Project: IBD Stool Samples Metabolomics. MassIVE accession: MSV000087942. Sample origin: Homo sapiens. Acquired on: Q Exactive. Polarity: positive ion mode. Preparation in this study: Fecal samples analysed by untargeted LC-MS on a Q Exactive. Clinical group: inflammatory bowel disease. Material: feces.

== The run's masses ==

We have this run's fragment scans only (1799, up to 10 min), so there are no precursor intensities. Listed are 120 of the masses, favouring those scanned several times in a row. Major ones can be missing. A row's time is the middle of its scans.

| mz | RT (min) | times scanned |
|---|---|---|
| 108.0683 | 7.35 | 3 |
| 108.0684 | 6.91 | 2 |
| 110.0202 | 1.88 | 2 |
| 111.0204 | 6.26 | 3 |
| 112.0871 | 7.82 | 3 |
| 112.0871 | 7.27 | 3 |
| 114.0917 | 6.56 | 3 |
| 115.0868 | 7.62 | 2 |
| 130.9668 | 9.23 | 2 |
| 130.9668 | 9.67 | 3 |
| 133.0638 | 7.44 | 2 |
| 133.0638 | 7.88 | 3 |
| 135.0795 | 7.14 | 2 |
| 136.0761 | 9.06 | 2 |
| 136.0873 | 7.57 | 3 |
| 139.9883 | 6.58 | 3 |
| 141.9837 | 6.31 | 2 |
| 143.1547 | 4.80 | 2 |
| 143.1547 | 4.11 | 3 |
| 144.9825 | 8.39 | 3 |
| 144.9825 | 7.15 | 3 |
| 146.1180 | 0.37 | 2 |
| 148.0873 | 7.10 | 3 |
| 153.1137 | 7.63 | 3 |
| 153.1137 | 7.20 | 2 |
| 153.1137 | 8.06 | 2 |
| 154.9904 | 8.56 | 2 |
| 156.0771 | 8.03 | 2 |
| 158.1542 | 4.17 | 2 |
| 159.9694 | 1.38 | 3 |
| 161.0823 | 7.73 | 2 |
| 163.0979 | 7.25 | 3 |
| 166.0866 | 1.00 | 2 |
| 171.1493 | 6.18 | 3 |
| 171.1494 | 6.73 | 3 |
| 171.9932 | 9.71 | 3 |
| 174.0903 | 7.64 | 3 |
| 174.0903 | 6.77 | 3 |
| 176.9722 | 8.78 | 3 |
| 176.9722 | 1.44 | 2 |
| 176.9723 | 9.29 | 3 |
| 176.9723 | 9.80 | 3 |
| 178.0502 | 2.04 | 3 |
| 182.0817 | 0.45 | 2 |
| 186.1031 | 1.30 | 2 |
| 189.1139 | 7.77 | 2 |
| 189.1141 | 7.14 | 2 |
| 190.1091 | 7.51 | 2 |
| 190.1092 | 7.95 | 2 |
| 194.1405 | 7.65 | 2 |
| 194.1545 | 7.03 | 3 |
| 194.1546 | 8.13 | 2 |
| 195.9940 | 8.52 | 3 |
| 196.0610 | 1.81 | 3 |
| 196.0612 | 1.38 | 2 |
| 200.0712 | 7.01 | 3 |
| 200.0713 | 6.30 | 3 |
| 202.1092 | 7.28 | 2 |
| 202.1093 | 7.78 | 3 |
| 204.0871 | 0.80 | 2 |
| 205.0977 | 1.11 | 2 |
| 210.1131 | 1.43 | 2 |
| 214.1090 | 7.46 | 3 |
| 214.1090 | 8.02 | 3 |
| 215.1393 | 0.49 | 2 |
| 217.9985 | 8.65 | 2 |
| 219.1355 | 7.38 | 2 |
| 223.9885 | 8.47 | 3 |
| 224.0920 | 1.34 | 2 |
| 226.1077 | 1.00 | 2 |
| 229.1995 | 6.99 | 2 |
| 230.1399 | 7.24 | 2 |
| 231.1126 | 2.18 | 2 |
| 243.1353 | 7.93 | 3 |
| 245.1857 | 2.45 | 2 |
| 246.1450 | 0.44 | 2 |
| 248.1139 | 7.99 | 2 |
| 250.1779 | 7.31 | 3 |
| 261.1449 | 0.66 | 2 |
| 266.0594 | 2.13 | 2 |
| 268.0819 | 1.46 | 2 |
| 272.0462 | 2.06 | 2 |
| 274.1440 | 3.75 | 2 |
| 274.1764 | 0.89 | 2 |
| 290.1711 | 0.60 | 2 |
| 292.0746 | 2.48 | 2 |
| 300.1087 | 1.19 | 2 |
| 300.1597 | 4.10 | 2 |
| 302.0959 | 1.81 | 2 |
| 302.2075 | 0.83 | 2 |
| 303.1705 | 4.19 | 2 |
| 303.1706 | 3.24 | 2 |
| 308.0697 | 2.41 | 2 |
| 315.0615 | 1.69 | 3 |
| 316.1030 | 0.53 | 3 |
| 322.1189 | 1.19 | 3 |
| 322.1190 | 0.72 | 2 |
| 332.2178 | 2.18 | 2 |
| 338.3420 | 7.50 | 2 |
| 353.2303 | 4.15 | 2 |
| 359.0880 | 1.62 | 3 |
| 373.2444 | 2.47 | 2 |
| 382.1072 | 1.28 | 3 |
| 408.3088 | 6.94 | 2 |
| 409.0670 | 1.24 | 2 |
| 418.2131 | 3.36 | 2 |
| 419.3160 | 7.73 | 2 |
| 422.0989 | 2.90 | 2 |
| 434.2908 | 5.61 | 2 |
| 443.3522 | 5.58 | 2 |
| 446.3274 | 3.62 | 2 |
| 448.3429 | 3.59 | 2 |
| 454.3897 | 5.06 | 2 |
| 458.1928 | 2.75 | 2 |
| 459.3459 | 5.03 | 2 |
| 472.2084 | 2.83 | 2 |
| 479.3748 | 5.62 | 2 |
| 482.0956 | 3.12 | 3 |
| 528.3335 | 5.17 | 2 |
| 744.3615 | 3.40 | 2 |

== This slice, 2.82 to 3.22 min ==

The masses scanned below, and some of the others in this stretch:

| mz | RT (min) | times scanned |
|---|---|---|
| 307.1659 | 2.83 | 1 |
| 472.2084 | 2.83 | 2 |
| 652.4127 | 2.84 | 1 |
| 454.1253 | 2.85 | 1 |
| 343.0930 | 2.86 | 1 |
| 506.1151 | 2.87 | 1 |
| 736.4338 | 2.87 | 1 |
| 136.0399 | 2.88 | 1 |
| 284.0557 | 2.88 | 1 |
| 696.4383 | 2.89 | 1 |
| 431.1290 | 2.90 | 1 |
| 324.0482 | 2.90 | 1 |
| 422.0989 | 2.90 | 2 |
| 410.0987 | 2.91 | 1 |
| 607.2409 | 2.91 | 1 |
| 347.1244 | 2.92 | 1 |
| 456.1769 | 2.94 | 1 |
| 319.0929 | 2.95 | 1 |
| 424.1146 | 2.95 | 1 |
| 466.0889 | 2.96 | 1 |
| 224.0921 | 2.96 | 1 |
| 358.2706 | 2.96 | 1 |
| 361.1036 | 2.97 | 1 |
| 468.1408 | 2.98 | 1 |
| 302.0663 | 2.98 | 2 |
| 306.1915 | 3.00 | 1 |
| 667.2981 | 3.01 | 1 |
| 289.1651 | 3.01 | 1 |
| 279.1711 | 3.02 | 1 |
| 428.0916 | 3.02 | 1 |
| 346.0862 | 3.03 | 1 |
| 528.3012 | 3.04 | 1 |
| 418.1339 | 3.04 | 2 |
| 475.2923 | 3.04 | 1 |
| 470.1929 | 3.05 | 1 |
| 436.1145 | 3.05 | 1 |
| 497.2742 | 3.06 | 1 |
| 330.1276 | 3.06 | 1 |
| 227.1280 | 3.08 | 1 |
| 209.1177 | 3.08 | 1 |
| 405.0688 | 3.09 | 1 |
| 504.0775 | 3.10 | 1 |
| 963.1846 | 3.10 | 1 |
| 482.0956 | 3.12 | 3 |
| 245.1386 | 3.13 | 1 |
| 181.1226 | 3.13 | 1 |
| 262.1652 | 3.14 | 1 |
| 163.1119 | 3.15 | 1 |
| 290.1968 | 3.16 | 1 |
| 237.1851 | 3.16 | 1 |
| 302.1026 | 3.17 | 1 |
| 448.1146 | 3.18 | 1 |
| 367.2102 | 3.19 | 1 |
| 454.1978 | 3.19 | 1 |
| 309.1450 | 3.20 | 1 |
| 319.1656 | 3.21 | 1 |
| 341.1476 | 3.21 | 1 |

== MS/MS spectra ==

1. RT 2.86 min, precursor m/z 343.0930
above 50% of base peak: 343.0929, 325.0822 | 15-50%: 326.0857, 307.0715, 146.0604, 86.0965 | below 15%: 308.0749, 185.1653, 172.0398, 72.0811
Composition C17H15N2O6+; not identified further.
Fragment ions: m/z 146.0604 C9H8NO+ | m/z 172.0398 C10H6NO2+ | m/z 307.0715 C17H11N2O4+ loss of 2 H2O | m/z 325.0822 C17H13N2O5+ loss of H2O | m/z 343.0929 precursor

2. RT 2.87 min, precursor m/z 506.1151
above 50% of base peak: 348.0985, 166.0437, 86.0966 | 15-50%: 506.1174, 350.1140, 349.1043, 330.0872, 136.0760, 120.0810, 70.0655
By mass alone: 136.0760 C8H10NO+, 120.0810 C8H10N+, 86.0966 C5H12N+, 70.0655 C4H8N+. Possible markers: 136.0760 (tyrosine immonium), 120.0810 (phenylalanine immonium), 86.0966 (leucine or isoleucine immonium).

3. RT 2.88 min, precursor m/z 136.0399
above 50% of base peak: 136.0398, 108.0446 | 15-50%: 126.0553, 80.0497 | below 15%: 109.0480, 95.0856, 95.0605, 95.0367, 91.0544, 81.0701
Tentatively 5-Aminosalicylic acid, Nc1ccc(O)c(C(=O)O)c1 (C7H7NO3, [M+H-H2O]+).
Possible structures for C7H7NO3 [M+H-H2O]+ (probability): 5-Aminosalicylic acid, Nc1ccc(O)c(C(=O)O)c1, p=64% | 3-Hydroxyanthranilic acid, Nc1c(O)cccc1C(=O)O, p=6% | 3-aminosalicylic acid, Nc1cccc(C(=O)O)c1O, p=4% | none of these, p=26%
Fragment ions: m/z 80.0497 C5H6N+ loss of C2O2 | m/z 95.0367 C5H5NO+• | m/z 108.0446 C6H6NO+ loss of CO | m/z 136.0398 precursor

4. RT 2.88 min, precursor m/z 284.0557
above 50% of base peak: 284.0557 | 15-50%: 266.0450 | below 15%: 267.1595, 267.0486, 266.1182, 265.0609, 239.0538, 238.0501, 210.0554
Ion C15H10NO5+, likely [M+H]+ of C15H9NO5; structure open.
Fragment ions: m/z 210.0554 C13H8NO2+ loss of C2H2O3 | m/z 238.0501 C14H8NO3+ loss of CH2O2 | m/z 266.0450 C15H8NO4+ loss of H2O | m/z 284.0557 precursor

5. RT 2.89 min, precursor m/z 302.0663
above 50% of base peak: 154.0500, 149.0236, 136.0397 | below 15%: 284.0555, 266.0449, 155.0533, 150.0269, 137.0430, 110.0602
Ion C15H12NO6+, likely [M+H]+ of C15H11NO6; structure open. Likely class: Benzene and substituted derivatives.
Possible structures for C15H11NO6 [M+H]+ (probability): 2-[(2-carboxybenzoyl)amino]-5-hydroxybenzoic acid, O=C(O)c1cc(O)ccc1NC(=O)c1ccccc1C(=O)O, p=27% | 5-[(2-carboxybenzoyl)amino]-2-hydroxybenzoic acid, O=C(O)c1cc(NC(=O)c2ccccc2C(=O)O)ccc1O, p=4% | none of these, p=69%
Fragment ions: m/z 136.0397 C7H6NO2+ | m/z 149.0236 C8H5O3+ | m/z 154.0500 C7H8NO3+ | m/z 266.0449 C15H8NO4+ loss of 2 H2O | m/z 284.0555 C15H10NO5+ loss of H2O

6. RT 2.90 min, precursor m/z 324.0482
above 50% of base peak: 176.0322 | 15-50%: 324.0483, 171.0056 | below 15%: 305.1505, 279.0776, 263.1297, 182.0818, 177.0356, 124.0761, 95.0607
Comes out with scan 5, and together they fit one molecule, C15H11NO6, as [M+H]+ there and [M+Na]+ here. The ion is then C15H11NNaO6+.
Possible structures for C15H11NO6 [M+Na]+ (probability): 4-[(2-carboxybenzoyl)amino]-2-hydroxybenzoic acid, O=C(O)c1ccc(NC(=O)c2ccccc2C(=O)O)cc1O, p=19% | none of these, p=81%
Fragment ions: m/z 176.0322 C7H7NNaO3+ | m/z 324.0483 precursor

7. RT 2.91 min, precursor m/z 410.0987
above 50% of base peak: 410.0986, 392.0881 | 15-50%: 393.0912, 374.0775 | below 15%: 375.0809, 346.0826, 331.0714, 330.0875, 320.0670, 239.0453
Ion C20H16N3O7+, likely [M+H]+ of C20H15N3O7; structure open.
Fragment ions: m/z 239.0453 C13H7N2O3+ | m/z 320.0670 C17H10N3O4+ loss of C3H6O3 | m/z 330.0875 C19H12N3O3+ loss of CH4O4 | m/z 331.0714 C19H11N2O4+ loss of CH5NO3 | m/z 346.0826 C19H12N3O4+ loss of CH2O2 + H2O | m/z 374.0775 C20H12N3O5+ loss of 2 H2O | m/z 392.0881 C20H14N3O6+ loss of H2O | m/z 410.0986 precursor

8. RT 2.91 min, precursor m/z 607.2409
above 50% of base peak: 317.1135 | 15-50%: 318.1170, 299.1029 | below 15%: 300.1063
Candidate ion formulas, none certain: C31H35N4O9+ 0.10.

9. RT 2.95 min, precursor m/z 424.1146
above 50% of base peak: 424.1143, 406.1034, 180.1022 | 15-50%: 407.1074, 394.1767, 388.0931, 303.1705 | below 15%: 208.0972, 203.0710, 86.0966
Candidate ion formulas, none certain: C21H18N3O7+ 0.88; C18H24ClNNaO7+ 0.11. If right, neutral C21H17N3O7, [M+H]+. Assuming C21H18N3O7+: fragments: 406.1034 C21H16N3O6+, 388.0931 C21H14N3O5+, 203.0710 C12H11O3+. Precursor loses H2O to 406.1034, 2 H2O to 388.0931.

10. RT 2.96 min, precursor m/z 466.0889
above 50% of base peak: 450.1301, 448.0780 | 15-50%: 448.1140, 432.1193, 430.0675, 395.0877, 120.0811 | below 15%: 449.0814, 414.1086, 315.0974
Precursor loses H2O to 448.0780, 2 H2O to 430.0675. By mass alone: 120.0811 C8H10N+. Possible markers: 120.0811 (phenylalanine immonium).

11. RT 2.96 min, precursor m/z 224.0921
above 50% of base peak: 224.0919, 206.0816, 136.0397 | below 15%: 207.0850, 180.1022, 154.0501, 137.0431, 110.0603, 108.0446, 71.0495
Level 3: related to the [M+H]+ ion of N-Acetyl Mesalazine, CC(=O)Nc1ccc(O)c(C(=O)O)c1, with +C2H4 (+28.0313 Da). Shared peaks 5, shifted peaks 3. Likely C11H13NO4, observed as [M+H]+.
Fragment ions: m/z 108.0446 C6H6NO+ | m/z 136.0397 C7H6NO2+ loss of C4H8O2 | m/z 154.0501 C7H8NO3+ loss of C4H6O | m/z 180.1022 C10H14NO2+ loss of CO2 | m/z 206.0816 C11H12NO3+ loss of H2O | m/z 224.0919 precursor

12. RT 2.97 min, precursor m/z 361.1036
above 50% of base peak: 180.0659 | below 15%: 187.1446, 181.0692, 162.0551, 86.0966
Ion C17H17N2O7+, likely [M+H]+ of C17H16N2O7; structure open. A better scan would help confirm this.
Fragment ions: m/z 162.0551 C9H8NO2+ | m/z 180.0659 C9H10NO3+

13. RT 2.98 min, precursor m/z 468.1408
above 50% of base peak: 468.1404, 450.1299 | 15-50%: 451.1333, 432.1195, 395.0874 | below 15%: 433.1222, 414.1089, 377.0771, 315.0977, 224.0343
Formula only (level 4): C23H21N3O8, [M+H]+.
Fragment ions: m/z 315.0977 C16H15N2O5+ | m/z 377.0771 C20H13N2O6+ loss of C3H9NO2 | m/z 395.0874 C20H15N2O7+ loss of C3H7NO | m/z 414.1089 C23H16N3O5+ loss of 3 H2O | m/z 432.1195 C23H18N3O6+ loss of 2 H2O | m/z 450.1299 C23H20N3O7+ loss of H2O | m/z 468.1404 precursor

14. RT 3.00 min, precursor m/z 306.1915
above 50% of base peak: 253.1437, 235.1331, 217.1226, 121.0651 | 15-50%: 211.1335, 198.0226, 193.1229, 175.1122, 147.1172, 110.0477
Ion C14H28NO6+, likely [M+NH4]+ of C14H24O6; structure open.
Possible structures for C14H24O6 [M+NH4]+ (probability): 3,10-dihydroxy-4,9-dimethyldodec-6-enedioic acid, CC(CC=CCC(C)C(O)CC(=O)O)C(O)CC(=O)O, p=29% | none of these, p=71%
Fragment ions: m/z 121.0651 C8H9O+ | m/z 147.1172 C11H15+ | m/z 175.1122 C12H15O+ | m/z 193.1229 C12H17O2+ | m/z 211.1335 C12H19O3+ | m/z 217.1226 C14H17O2+ | m/z 235.1331 C14H19O3+ | m/z 253.1437 C14H21O4+ loss of 2 H2O + NH3

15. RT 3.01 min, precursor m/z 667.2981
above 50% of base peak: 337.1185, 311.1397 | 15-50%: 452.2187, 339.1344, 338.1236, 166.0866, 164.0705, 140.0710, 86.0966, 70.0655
Best ion formula, uncertain: C34H43N4O10+.
Fragment ions: m/z 70.0655 C4H8N+ | m/z 86.0966 C5H12N+ | m/z 140.0710 C7H10NO2+ | m/z 164.0705 C9H10NO2+ | m/z 166.0866 C9H12NO2+ | m/z 311.1397 C18H19N2O3+ | m/z 337.1185 C19H17N2O4+ | m/z 339.1344 C19H19N2O4+ | m/z 452.2187 C25H30N3O5+

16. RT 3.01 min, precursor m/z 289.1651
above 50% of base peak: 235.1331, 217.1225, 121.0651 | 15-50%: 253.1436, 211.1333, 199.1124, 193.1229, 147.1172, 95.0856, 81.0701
Comes out with scan 14, and together they fit one molecule, C14H24O6, as [M+NH4]+ there and [M+H]+ here. So this ion is probably C14H25O6+.
Possible structures for C14H24O6 [M+H]+ (probability): 3,10-dihydroxy-4,9-dimethyldodec-6-enedioic acid, CC(CC=CCC(C)C(O)CC(=O)O)C(O)CC(=O)O, p=30% | none of these, p=70%
Fragment ions: m/z 81.0701 C6H9+ | m/z 95.0856 C7H11+ | m/z 121.0651 C8H9O+ | m/z 147.1172 C11H15+ | m/z 193.1229 C12H17O2+ | m/z 199.1124 C14H15O+ | m/z 211.1333 C12H19O3+ loss of C2H6O3 | m/z 217.1225 C14H17O2+ | m/z 235.1331 C14H19O3+ loss of 3 H2O | m/z 253.1436 C14H21O4+ loss of 2 H2O

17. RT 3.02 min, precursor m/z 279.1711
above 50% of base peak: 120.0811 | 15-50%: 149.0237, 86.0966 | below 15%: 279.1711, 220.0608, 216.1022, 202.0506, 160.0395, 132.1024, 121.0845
Ion C15H23N2O3+, likely [M+H]+ of C15H22N2O3; structure open. Likely class: Carboxylic acids and derivatives.
Possible structures for C15H22N2O3 [M+H]+ (probability): H-Leu-Phe-OH, CC(C)CC(N)C(=O)NC(Cc1ccccc1)C(=O)O, p=12% | H-Phe-Leu-OH, CC(C)CC(NC(=O)C(N)Cc1ccccc1)C(=O)O, p=6% | H-Ile-Phe, CCC(C)C(N)C(=O)NC(Cc1ccccc1)C(=O)O, p=5% | Phenylalanylisoleucine, CCC(C)C(NC(=O)C(N)Cc1ccccc1)C(=O)O, p=3% | none of these, p=74%
Fragment ions: m/z 86.0966 C5H12N+ | m/z 120.0811 C8H10N+ | m/z 132.1024 C6H14NO2+ | m/z 149.0237 C8H5O3+ | m/z 216.1022 C13H14NO2+ | m/z 279.1711 precursor

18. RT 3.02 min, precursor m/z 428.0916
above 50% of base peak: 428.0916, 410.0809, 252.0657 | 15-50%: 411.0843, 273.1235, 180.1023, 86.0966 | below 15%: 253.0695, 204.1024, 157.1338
Candidate ion formulas, none certain: C20H18N3O6S+ 0.84. If right, neutral C20H17N3O6S, [M+H]+. Assuming C20H18N3O6S+: assigned product ions: 410.0809 C20H16N3O5S+, 204.1024 C12H14NO2+. Precursor loses H2O to 410.0809.

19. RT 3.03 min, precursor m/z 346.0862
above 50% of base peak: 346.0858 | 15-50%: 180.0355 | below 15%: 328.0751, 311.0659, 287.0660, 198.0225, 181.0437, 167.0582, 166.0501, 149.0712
Ion C16H16N3O4S+, likely [M+H]+ of C16H15N3O4S; structure open.
Possible structures for C16H15N3O4S [M+H]+ (probability): COc1ccc2nc(SCc3[nH]cc(C(=O)O)c(=O)c3C)[nH]c2c1 (in silico), p=12% | COc1ccc2nc(SCc3[nH]cc(C)c(=O)c3C(=O)O)[nH]c2c1 (in silico), p=5% | none of these, p=83%
Fragment ions: m/z 149.0712 C8H9N2O+ | m/z 166.0501 C8H8NO3+ | m/z 167.0582 C8H9NO3+• | m/z 180.0355 C8H8N2OS+• | m/z 181.0437 C8H9N2OS+ | m/z 198.0225 C8H8NO3S+ | m/z 328.0751 C16H14N3O3S+ loss of H2O | m/z 346.0858 precursor

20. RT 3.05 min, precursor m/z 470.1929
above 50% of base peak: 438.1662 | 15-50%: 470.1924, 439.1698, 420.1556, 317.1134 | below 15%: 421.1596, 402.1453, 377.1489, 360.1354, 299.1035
Ion C24H28N3O7+, likely [M+H]+ of C24H27N3O7; structure open.
Fragment ions: m/z 299.1035 C16H15N2O4+ | m/z 317.1134 C16H17N2O5+ | m/z 360.1354 C21H18N3O3+ | m/z 402.1453 C23H20N3O4+ | m/z 420.1556 C23H22N3O5+ | m/z 438.1662 C23H24N3O6+ loss of CH4O | m/z 470.1924 precursor

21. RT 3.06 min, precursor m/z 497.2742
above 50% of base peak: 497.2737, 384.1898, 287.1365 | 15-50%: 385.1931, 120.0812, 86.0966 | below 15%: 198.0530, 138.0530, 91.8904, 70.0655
Ion C25H38N4NaO5+, likely [M+Na]+ of C25H38N4O5; structure open. Likely class: Polypeptides.
Possible structures for C25H38N4O5 [M+Na]+ (probability): CCC(C)C(NC(=O)C1CCCN1C(=O)C(Cc1ccccc1)NC(=O)C(N)C(C)C)C(=O)O (in silico), p=7% | CC(C)CC(NC(=O)C1CCCN1C(=O)C(Cc1ccccc1)NC(=O)C(N)C(C)C)C(=O)O (in silico), p=6% | none of these, p=87%
Fragment ions: m/z 70.0655 C4H8N+ | m/z 86.0966 C5H12N+ | m/z 120.0812 C8H10N+ | m/z 138.0530 C5H9NNaO2+ | m/z 198.0530 C10H9NNaO2+ | m/z 384.1898 C19H27N3NaO4+ | m/z 497.2737 precursor

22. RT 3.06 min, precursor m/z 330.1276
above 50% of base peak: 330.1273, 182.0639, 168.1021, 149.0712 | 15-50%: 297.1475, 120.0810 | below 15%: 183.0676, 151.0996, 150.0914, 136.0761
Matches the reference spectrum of Ufiprazole. Formula C17H19N3O2S, ion [M+H]+, structure COc1ccc2nc(SCc3ncc(C)c(OC)c3C)[nH]c2c1. Belongs to Organoheterocyclic compounds > Benzimidazoles.
Fragment ions: m/z 120.0810 C8H10N+ | m/z 136.0761 C8H10NO+ (*c1ncc(C)c(OC)c1C) | m/z 149.0712 C8H9N2O+ (*c1nc2ccc(OC)cc2[nH]1) | m/z 150.0914 C9H12NO+ (*Cc1ncc(C)c(OC)c1C) | m/z 151.0996 C9H13NO+• | m/z 168.1021 C9H14NO2+ | m/z 182.0639 C9H12NOS+ (*SCc1ncc(C)c(OC)c1C) | m/z 297.1475 C17H19N3O2+• | m/z 330.1273 precursor

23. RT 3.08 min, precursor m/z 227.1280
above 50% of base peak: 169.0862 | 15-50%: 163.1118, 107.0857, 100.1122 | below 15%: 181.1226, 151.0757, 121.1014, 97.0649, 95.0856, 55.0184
Composition C12H19O4+; not identified further.
Fragment ions: m/z 55.0184 C3H3O+ | m/z 95.0856 C7H11+ | m/z 97.0649 C6H9O+ | m/z 107.0857 C8H11+ | m/z 121.1014 C9H13+ | m/z 151.0757 C9H11O2+ loss of C3H8O2 | m/z 163.1118 C11H15O+ loss of CH2O2 + H2O | m/z 169.0862 C9H13O3+ loss of C3H6O | m/z 181.1226 C11H17O2+ loss of CH2O2

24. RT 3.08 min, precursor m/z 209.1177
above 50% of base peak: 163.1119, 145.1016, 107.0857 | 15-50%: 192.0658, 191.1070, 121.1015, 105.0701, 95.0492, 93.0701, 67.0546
Composition C12H17O3+; not identified further.
Fragment ions: m/z 67.0546 C5H7+ | m/z 93.0701 C7H9+ | m/z 95.0492 C6H7O+ | m/z 105.0701 C8H9+ | m/z 107.0857 C8H11+ | m/z 121.1015 C9H13+ loss of C3H4O3 | m/z 145.1016 C11H13+ loss of CH2O2 + H2O | m/z 163.1119 C11H15O+ loss of CH2O2 | m/z 191.1070 C12H15O2+ loss of H2O

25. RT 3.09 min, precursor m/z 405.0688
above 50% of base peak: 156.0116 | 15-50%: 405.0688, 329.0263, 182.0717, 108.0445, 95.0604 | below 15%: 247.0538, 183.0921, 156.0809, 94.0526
[M+H]+ of C17H16N4O4S2, probably Nc1ccc(S(=O)(=O)Nc2ccc(S(=O)(=O)Nc3ccccn3)cc2)cc1. Likely class: Benzene and substituted derivatives.
Possible structures for C17H16N4O4S2 [M+H]+ (probability): Nc1ccc(S(=O)(=O)Nc2ccc(S(=O)(=O)Nc3ccccn3)cc2)cc1, p=74% | none of these, p=26%
Fragment ions: m/z 94.0526 C5H6N2+• | m/z 95.0604 C5H7N2+ (*Nc1ccccn1) | m/z 108.0445 C6H6NO+ | m/z 156.0116 C6H6NO2S+ (*S(=O)(=O)c1ccc(N)cc1) | m/z 156.0809 C11H10N+ | m/z 182.0717 C11H8N3+ | m/z 405.0688 precursor

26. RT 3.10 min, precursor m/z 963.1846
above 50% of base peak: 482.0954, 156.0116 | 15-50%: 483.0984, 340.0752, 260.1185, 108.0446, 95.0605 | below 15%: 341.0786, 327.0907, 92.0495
The ion at 482.0954 would be the monomer if this is a proton-bound dimer. By mass alone: 108.0446 C6H6NO+, 95.0605 C5H7N2+, 92.0495 C6H6N+.

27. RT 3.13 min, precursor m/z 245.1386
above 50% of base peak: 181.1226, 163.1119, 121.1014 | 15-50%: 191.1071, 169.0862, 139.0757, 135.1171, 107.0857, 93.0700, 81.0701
Ion C12H21O5+, likely [M+H]+ of C12H20O5; structure open.
Fragment ions: m/z 81.0701 C6H9+ | m/z 93.0700 C7H9+ | m/z 107.0857 C8H11+ | m/z 121.1014 C9H13+ | m/z 135.1171 C10H15+ | m/z 139.0757 C8H11O2+ | m/z 163.1119 C11H15O+ | m/z 169.0862 C9H13O3+ loss of C3H8O2 | m/z 181.1226 C11H17O2+ loss of CH2O2 + H2O | m/z 191.1071 C12H15O2+ loss of 3 H2O

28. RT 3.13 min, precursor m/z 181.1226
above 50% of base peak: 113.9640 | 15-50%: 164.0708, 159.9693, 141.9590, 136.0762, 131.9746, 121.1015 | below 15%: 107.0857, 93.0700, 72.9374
Ion C11H17O2+, likely [M+H]+ of C11H16O2; structure open. Some main peaks are unassigned, so the spectrum may be mixed.

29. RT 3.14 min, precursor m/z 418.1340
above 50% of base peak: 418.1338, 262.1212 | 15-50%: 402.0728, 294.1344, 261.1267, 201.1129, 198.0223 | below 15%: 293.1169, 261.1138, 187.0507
Not annotated.

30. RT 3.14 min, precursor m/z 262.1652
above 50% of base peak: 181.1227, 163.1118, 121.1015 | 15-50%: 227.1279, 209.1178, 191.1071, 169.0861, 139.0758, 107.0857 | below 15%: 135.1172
Comes out with scan 27, and together they fit one molecule, C12H20O5, as [M+H]+ there and [M+NH4]+ here. So this ion is probably C12H24NO5+.
Fragment ions: m/z 107.0857 C8H11+ | m/z 121.1015 C9H13+ | m/z 135.1172 C10H15+ | m/z 139.0758 C8H11O2+ | m/z 163.1118 C11H15O+ | m/z 169.0861 C9H13O3+ | m/z 181.1227 C11H17O2+ | m/z 191.1071 C12H15O2+ | m/z 209.1178 C12H17O3+ loss of 2 H2O + NH3 | m/z 227.1279 C12H19O4+ loss of H2O + NH3

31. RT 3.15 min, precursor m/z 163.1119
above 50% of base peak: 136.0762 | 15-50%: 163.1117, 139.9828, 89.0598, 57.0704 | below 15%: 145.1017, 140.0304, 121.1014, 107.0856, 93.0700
Composition C11H15O+; not identified further. Some main peaks are unassigned, so the spectrum may be mixed.

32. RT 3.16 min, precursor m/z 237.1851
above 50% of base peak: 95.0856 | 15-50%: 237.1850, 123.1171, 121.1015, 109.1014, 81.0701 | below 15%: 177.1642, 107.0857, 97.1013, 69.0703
Composition C15H25O2+; not identified further.
Fragment ions: m/z 69.0703 C5H9+ | m/z 81.0701 C6H9+ | m/z 95.0856 C7H11+ | m/z 97.1013 C7H13+ | m/z 107.0857 C8H11+ | m/z 109.1014 C8H13+ | m/z 121.1015 C9H13+ | m/z 123.1171 C9H15+ | m/z 177.1642 C13H21+ loss of C2H4O2 | m/z 237.1850 precursor

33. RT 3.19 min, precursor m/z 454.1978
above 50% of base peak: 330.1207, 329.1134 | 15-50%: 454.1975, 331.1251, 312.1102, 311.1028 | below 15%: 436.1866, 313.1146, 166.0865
Ion C24H28N3O6+; neutral C24H27N3O6, RDBE 13; structure open.
Fragment ions: m/z 166.0865 C9H12NO2+ | m/z 311.1028 C17H15N2O4+ | m/z 312.1102 C17H16N2O4+• | m/z 329.1134 C17H17N2O5+ | m/z 330.1207 C17H18N2O5+• | m/z 454.1975 precursor

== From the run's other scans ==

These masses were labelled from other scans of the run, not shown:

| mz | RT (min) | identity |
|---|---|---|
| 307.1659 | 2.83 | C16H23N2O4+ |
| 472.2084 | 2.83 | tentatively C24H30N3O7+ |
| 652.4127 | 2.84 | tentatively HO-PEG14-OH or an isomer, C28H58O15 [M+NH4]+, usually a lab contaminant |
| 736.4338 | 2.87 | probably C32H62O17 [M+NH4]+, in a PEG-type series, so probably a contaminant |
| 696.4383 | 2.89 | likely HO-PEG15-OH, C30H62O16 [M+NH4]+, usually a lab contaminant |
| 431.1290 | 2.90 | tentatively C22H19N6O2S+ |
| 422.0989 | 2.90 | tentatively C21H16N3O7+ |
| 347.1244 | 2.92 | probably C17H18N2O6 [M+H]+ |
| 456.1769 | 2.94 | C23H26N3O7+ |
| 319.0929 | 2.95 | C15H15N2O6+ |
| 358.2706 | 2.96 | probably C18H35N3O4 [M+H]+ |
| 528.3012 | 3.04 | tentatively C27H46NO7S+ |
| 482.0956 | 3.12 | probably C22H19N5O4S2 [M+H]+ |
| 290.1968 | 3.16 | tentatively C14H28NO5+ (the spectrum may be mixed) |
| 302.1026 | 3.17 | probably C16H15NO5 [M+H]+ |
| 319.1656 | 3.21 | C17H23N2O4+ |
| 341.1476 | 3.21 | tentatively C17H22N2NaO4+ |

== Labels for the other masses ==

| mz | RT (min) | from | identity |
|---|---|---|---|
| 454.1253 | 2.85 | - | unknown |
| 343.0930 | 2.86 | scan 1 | C17H15N2O6+ |
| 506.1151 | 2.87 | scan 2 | unknown |
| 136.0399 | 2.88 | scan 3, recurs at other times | tentatively 5-Aminosalicylic acid, C7H7NO3 [M+H-H2O]+ (perhaps background, or a peak's tail) |
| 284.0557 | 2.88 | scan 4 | probably C15H9NO5 [M+H]+ |
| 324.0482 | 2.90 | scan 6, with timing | probably [M+Na]+ of the molecule that gives 302.0663 (C15H11NO6) |
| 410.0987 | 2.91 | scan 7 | probably C20H15N3O7 [M+H]+ |
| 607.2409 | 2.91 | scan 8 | unknown |
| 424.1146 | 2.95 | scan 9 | unknown |
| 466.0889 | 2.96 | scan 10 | unknown |
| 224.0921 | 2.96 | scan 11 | probably C11H13NO4 [M+H]+ |
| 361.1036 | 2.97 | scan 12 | probably C17H16N2O7 [M+H]+ |
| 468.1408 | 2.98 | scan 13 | probably C23H21N3O8 [M+H]+ |
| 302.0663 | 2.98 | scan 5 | probably C15H11NO6 [M+H]+ |
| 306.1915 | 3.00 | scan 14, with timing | probably [M+NH4]+ of the molecule that gives 289.1651 (C14H24O6) |
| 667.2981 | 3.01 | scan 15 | tentatively C34H43N4O10+ |
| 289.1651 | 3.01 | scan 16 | probably C14H24O6 [M+H]+ |
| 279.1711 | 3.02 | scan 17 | probably C15H22N2O3 [M+H]+ |
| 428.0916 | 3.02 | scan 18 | unknown |
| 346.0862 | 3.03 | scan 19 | probably C16H15N3O4S [M+H]+ |
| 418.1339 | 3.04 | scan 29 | unknown |
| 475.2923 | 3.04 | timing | probably [M+H]+ of the molecule that gives 497.2742 (C25H38N4O5) |
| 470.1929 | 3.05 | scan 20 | probably C24H27N3O7 [M+H]+ |
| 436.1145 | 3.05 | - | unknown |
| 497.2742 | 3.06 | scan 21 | probably C25H38N4O5 [M+Na]+ |
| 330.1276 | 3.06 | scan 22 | putatively Ufiprazole, C17H19N3O2S [M+H]+ |
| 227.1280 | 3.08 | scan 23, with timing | probably [M+H-H2O]+ of the molecule that gives 245.1386 (C12H20O5) |
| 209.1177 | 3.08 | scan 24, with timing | probably [M+H-2H2O]+ of the molecule that gives 245.1386 (C12H20O5) |
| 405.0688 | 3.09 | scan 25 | likely Nc1ccc(S(=O)(=O)Nc2ccc(S(=O)(=O)Nc3ccccn3)cc2)cc1, C17H16N4O4S2 [M+H]+, often an added standard |
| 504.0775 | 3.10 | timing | probably [M+Na]+ of the molecule that gives 482.0956 (C22H19N5O4S2) |
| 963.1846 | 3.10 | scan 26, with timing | probably [2M+H]+ of the molecule that gives 482.0956 (C22H19N5O4S2) |
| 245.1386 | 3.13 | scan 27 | probably C12H20O5 [M+H]+ |
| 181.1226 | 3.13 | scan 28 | probably C11H16O2 [M+H]+ (the spectrum may be mixed) |
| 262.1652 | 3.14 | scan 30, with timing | probably [M+NH4]+ of the molecule that gives 245.1386 (C12H20O5) |
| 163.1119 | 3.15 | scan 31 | probably C11H15O+ (the spectrum may be mixed) |
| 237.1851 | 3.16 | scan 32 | C15H25O2+ |
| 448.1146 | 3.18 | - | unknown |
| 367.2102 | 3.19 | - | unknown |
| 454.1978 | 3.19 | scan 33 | C24H28N3O6+ |
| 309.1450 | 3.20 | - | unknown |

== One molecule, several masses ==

- At 2.98 min, 2 masses probably come from one molecule, C15H11NO6: 302.0663 [M+H]+ and 324.0482 [M+Na]+.
- At 3.01 min, 2 masses probably come from one molecule, C14H24O6: 289.1651 [M+H]+ and 306.1915 [M+NH4]+.
- At 3.06 min, 2 masses probably come from one molecule, C25H38N4O5: 497.2742 [M+Na]+ and 475.2923 [M+H]+.
- At 3.12 min, 3 masses probably come from one molecule, C22H19N5O4S2: 482.0956 [M+H]+, 504.0775 [M+Na]+ and 963.1846 [2M+H]+.
- At 3.13 min, 4 masses probably come from one molecule, C12H20O5: 245.1386 [M+H]+, 262.1652 [M+NH4]+, 227.1280 [M+H-H2O]+ and 209.1177 [M+H-2H2O]+.